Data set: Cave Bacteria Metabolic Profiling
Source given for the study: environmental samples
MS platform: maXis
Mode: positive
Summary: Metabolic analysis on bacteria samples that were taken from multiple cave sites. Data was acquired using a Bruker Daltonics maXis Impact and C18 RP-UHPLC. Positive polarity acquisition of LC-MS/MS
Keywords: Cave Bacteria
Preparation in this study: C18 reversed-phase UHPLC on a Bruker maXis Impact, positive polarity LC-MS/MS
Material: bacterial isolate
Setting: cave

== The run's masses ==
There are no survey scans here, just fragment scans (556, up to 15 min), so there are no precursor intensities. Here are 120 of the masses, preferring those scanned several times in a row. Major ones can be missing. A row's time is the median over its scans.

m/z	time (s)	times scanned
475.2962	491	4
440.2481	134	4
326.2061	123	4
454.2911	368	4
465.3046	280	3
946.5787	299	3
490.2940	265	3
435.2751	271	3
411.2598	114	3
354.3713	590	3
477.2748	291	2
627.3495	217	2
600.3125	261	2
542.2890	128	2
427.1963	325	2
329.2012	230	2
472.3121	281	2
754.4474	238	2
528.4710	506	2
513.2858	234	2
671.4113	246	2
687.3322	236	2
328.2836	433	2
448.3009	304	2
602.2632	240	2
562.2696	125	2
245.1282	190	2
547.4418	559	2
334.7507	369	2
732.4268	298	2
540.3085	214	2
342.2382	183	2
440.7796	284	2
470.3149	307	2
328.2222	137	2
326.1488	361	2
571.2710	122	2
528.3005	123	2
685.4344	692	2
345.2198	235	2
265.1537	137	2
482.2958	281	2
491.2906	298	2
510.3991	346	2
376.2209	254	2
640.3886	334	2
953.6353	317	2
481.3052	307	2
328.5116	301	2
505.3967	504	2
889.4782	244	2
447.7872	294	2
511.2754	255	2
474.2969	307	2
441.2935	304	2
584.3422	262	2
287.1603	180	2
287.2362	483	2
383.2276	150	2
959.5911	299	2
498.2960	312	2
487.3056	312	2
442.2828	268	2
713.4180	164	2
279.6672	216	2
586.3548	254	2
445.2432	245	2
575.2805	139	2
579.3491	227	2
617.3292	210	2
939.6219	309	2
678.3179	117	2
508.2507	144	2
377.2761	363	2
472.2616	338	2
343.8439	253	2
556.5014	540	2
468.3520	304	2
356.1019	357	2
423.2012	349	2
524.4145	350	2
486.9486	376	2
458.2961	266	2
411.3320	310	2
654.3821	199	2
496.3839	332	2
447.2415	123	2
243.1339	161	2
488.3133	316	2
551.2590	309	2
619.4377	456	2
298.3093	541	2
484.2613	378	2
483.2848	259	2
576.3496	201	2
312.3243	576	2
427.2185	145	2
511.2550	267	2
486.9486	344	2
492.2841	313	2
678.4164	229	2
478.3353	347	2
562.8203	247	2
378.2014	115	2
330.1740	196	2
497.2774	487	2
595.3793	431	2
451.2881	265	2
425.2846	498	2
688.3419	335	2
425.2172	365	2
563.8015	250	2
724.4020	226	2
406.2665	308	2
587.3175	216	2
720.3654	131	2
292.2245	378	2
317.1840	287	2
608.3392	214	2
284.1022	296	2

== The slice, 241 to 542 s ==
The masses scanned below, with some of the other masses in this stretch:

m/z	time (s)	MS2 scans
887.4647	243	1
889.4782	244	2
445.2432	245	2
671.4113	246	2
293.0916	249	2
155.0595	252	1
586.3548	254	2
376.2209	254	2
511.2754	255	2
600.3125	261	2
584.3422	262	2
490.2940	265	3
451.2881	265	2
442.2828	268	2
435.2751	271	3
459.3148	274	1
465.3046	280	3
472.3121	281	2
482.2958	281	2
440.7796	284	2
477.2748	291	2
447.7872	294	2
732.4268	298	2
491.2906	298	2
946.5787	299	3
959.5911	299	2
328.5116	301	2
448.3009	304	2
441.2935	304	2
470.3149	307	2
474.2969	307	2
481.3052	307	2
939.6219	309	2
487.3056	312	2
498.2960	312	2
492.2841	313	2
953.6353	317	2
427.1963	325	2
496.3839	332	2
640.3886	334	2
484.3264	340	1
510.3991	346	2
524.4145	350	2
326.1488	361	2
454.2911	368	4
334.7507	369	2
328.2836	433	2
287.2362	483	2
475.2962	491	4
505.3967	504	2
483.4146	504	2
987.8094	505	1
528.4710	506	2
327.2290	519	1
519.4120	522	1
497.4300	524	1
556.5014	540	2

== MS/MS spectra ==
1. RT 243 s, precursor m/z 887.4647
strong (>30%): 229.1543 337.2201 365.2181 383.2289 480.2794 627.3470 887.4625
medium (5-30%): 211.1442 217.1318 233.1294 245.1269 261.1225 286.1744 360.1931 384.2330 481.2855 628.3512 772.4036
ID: Fragments: 233.1294 C13H17N2O2+, 211.1442 C11H19N2O2+. Likely formula C46H62N8O10 ([M+H]+, ion C46H63N8O10+). (p = 0.92). Likely class: Carboxylic acids and derivatives.
Ranked candidates for C46H62N8O10 [M+H]+: CCC(C)C(NC(=O)C1CCCN1C(=O)CNC(=O)C1CCCN1C(=O)C(Cc1ccccc1)NC(=O)C1CCCN1C(=O)C(N)Cc1ccc(O)cc1)C(=O)N1CCCC1C(=O)O (0.38); CC(C)CC(NC(=O)C1CCCN1C(=O)CNC(=O)C1CCCN1C(=O)C(Cc1ccccc1)NC(=O)C1CCCN1C(=O)C(N)Cc1ccc(O)cc1)C(=O)N1CCCC1C(=O)O (in silico) (0.03); not listed (0.59)

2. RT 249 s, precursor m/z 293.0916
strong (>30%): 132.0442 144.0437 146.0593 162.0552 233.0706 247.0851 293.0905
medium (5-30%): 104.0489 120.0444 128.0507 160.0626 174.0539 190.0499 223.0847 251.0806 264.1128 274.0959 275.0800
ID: Likely formula C17H12N2O3 ([M+H]+, ion C17H13N2O3+). (p = 0.88).
Ranked candidates: O=C1CC2(O)c3ccccc3N3C(=O)c4ccccc4N1C32 as [M+H]+ (0.18); 2-[(2,5-dioxo-1-phenylpyrrolidin-3-yl)amino]benzoic acid, O=C(O)c1ccccc1NC1CC(=O)N(c2ccccc2)C1=O as [M+H-H2O]+ (0.07); 3-(1,2-benzoxazol-3-yl)-1-phenylpyrrolidine-2,5-dione, O=C1CC(c2noc3ccccc23)C(=O)N1c1ccccc1 as [M+H]+ (0.04); not listed (0.71)

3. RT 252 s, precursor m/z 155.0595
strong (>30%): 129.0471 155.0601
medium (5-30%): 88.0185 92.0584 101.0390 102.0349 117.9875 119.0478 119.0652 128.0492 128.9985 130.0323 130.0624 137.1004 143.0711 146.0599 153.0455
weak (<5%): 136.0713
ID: The ion is C10H7N2+. A better scan would help confirm this.

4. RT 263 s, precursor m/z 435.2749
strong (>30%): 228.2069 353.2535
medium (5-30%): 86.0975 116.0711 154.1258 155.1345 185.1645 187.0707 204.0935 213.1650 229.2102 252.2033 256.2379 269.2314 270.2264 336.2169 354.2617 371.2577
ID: Small ions: 116.0711 C5H10NO2+, 86.0975 C5H12N+.

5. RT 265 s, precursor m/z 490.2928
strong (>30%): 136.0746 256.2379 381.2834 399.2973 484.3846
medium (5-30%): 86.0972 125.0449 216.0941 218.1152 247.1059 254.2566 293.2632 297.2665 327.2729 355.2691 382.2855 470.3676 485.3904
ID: Small ions: 86.0972 C5H12N+.

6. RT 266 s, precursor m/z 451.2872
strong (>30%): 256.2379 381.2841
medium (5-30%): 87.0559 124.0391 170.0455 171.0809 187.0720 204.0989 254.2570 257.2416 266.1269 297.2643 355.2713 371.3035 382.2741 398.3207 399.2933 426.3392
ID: Small ions: 87.0559 C3H7N2O+.

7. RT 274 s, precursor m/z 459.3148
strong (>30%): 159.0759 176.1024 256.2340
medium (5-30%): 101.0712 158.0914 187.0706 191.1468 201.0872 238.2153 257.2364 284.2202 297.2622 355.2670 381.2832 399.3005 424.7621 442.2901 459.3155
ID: Likely formula C22H42N4O6 ([M+H]+, ion C22H43N4O6+). (p = 0.92)

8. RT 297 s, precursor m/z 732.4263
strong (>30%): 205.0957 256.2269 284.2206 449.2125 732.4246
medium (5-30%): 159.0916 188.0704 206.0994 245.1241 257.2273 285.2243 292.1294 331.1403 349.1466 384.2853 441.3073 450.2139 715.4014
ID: Assigned ions: 715.4014 C36H55N6O9+, 188.0704 C11H10NO2+, 159.0916 C10H11N2+. Likely formula C36H57N7O9 ([M+H]+, ion C36H58N7O9+). (p = 0.94) Likely class: Polypeptides.

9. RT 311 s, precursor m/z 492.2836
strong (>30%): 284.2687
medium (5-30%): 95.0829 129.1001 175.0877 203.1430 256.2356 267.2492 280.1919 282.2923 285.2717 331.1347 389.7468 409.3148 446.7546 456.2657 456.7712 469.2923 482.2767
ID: Mass differences fit 2 H2O to 456.2657.

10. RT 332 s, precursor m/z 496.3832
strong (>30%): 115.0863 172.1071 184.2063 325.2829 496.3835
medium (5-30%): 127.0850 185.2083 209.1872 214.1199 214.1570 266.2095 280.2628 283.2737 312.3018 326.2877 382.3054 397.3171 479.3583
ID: Likely formula C26H49N5O4 ([M+H]+, ion C26H50N5O4+). (p = 0.97). Likely class: Carboxylic acids and derivatives.
Ranked candidates for C26H49N5O4 [M+H]+: CCCCCCCCCCCC1CC(=O)NCC(=O)NC(CCCN)C(=O)NC(C(C)C)C(=O)N1 (0.05); Rhodopeptin C3, CC(C)CCCCCCCCC1CC(=O)NCC(=O)NC(CCCN)C(=O)NC(C(C)C)C(=O)N1 (0.05); not listed (0.90)

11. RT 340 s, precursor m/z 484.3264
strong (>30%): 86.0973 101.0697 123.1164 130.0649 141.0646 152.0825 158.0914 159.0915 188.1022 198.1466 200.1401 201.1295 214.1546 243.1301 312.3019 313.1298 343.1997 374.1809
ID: Small ions: 101.0697 C4H9N2O+, 86.0973 C5H12N+. Often a marker: 86.0973 (leucine or isoleucine immonium); isomers are possible.

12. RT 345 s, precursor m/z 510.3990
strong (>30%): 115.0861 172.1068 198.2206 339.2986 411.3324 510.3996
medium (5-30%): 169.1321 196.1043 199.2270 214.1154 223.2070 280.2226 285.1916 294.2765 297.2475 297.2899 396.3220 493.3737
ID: Likely formula C27H51N5O4 ([M+H]+, ion C27H52N5O4+). (p = 0.97). Likely class: Carboxylic acids and derivatives.
Ranked candidates for C27H51N5O4 [M+H]+: Rhodopeptin C4, CCC(C)CCCCCCCCC1CC(=O)NCC(=O)NC(CCCN)C(=O)NC(C(C)C)C(=O)N1 (0.08); CC(C)CCCCCCCCCC1CC(=O)NCC(=O)NC(CCCN)C(=O)NC(C(C)C)C(=O)N1 (in silico) (0.03); not listed (0.89)

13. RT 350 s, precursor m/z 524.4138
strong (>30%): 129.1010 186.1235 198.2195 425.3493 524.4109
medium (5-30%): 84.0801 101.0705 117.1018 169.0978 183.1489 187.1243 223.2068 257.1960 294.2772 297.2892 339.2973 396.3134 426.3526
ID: Likely formula C28H53N5O4 ([M+H]+, ion C28H54N5O4+). (p = 0.93) Likely class: Carboxylic acids and derivatives.

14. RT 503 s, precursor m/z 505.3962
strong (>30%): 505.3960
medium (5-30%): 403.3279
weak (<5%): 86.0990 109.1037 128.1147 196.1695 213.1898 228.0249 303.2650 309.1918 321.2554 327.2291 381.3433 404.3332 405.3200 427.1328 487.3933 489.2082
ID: Likely formula C28H54N2O4 ([M+Na]+, ion C28H54N2NaO4+). (p = 0.92) Likely class: Carboxylic acids and derivatives. Another ion of the same compound would help confirm this.

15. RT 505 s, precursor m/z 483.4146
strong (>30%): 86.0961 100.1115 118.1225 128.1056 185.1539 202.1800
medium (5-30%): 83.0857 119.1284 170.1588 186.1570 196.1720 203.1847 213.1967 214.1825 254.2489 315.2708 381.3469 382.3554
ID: Elutes with scan 14, and the two masses fit one molecule, C28H54N2O4, as [M+Na]+ there and [M+H]+ here. The ion is then C28H55N2O4+.

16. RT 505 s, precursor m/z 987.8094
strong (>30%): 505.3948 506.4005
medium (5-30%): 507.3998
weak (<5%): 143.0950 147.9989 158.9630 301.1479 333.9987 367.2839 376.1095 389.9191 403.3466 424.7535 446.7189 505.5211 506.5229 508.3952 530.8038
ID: Appears at about the same time as scan 14, and together they fit one molecule, C28H54N2O4, as [M+Na]+ there and [2M+Na]+ here. That would make the ion C56H108N4NaO8+.

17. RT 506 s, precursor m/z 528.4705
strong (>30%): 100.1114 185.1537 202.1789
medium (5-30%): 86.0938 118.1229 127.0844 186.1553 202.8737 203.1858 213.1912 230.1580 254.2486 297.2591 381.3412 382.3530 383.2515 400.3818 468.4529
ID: Small ions: 118.1229 C6H16NO+, 100.1114 C6H14N+.

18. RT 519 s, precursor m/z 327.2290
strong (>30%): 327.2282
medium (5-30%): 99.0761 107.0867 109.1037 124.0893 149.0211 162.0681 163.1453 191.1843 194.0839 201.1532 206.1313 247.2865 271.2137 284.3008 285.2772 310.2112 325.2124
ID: Small ions: 107.0867 C8H11+.

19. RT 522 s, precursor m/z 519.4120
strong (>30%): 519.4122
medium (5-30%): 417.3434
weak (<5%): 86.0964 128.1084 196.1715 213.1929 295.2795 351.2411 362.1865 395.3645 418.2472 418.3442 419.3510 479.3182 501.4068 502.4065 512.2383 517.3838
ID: Likely formula C29H56N2O4 ([M+Na]+, ion C29H56N2NaO4+). Another ion of the same compound would help confirm this. (p = 0.91)

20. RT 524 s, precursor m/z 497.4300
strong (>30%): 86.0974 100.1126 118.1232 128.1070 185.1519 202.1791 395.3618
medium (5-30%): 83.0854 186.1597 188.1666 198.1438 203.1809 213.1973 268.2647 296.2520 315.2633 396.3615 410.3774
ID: Appears at about the same time as scan 19, and the two masses fit one molecule, C29H56N2O4, as [M+Na]+ there and [M+H]+ here. So this ion is probably C29H57N2O4+.

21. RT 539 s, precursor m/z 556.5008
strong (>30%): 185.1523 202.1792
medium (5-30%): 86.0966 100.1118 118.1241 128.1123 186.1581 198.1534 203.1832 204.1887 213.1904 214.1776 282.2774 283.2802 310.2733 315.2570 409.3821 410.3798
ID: Small ions: 118.1241 C6H16NO+, 100.1118 C6H14N+, 86.0966 C5H12N+. Often a marker: 86.0966 (leucine or isoleucine immonium); isomers are possible.

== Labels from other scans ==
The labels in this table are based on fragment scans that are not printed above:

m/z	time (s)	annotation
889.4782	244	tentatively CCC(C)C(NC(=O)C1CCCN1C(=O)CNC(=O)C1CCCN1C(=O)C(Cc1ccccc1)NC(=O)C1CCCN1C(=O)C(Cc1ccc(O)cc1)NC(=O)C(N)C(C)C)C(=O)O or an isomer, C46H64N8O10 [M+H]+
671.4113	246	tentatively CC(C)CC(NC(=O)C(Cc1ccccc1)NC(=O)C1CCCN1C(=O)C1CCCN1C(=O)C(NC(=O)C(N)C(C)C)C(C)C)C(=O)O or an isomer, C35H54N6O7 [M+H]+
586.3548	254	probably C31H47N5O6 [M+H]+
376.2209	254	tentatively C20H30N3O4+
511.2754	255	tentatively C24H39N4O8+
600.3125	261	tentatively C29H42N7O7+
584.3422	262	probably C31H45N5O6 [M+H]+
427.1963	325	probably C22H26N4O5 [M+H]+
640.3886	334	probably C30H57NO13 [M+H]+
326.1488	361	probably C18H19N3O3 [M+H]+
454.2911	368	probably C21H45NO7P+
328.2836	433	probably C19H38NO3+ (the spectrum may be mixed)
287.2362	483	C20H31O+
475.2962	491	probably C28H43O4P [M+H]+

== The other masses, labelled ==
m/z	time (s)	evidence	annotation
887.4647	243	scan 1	probably C46H62N8O10 [M+H]+
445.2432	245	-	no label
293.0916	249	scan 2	probably C17H12N2O3 [M+H]+
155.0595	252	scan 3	probably C10H7N2+
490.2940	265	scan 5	no label
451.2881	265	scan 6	no label
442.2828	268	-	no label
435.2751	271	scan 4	no label
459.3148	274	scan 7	probably C22H42N4O6 [M+H]+
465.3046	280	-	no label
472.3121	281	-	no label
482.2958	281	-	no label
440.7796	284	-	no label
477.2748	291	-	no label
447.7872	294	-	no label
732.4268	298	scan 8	probably C36H57N7O9 [M+H]+
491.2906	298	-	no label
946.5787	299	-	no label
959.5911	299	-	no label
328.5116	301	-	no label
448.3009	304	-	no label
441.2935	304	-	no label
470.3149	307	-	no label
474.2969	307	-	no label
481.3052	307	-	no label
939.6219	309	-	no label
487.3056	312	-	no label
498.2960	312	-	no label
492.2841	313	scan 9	no label
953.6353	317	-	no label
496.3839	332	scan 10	probably C26H49N5O4 [M+H]+
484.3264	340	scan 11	no label
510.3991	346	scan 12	probably C27H51N5O4 [M+H]+
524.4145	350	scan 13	probably C28H53N5O4 [M+H]+
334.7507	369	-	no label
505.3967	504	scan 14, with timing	probably [M+Na]+ of the molecule that gives 483.4146 (C28H54N2O4)
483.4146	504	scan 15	probably C28H54N2O4 [M+H]+
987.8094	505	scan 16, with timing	probably [2M+Na]+ of the molecule that gives 483.4146 (C28H54N2O4)
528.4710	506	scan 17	no label
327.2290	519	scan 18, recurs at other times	no label (perhaps background, or a peak's tail)
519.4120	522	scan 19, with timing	probably [M+Na]+ of the molecule that gives 497.4300 (C29H56N2O4)
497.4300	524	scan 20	probably C29H56N2O4 [M+H]+
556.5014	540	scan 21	no label

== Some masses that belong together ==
- At 504 s, 3 masses probably come from one molecule, C28H54N2O4: 483.4146 [M+H]+, 505.3967 [M+Na]+ and 987.8094 [2M+Na]+.
- At 524 s, 2 masses probably come from one molecule, C29H56N2O4: 497.4300 [M+H]+ and 519.4120 [M+Na]+.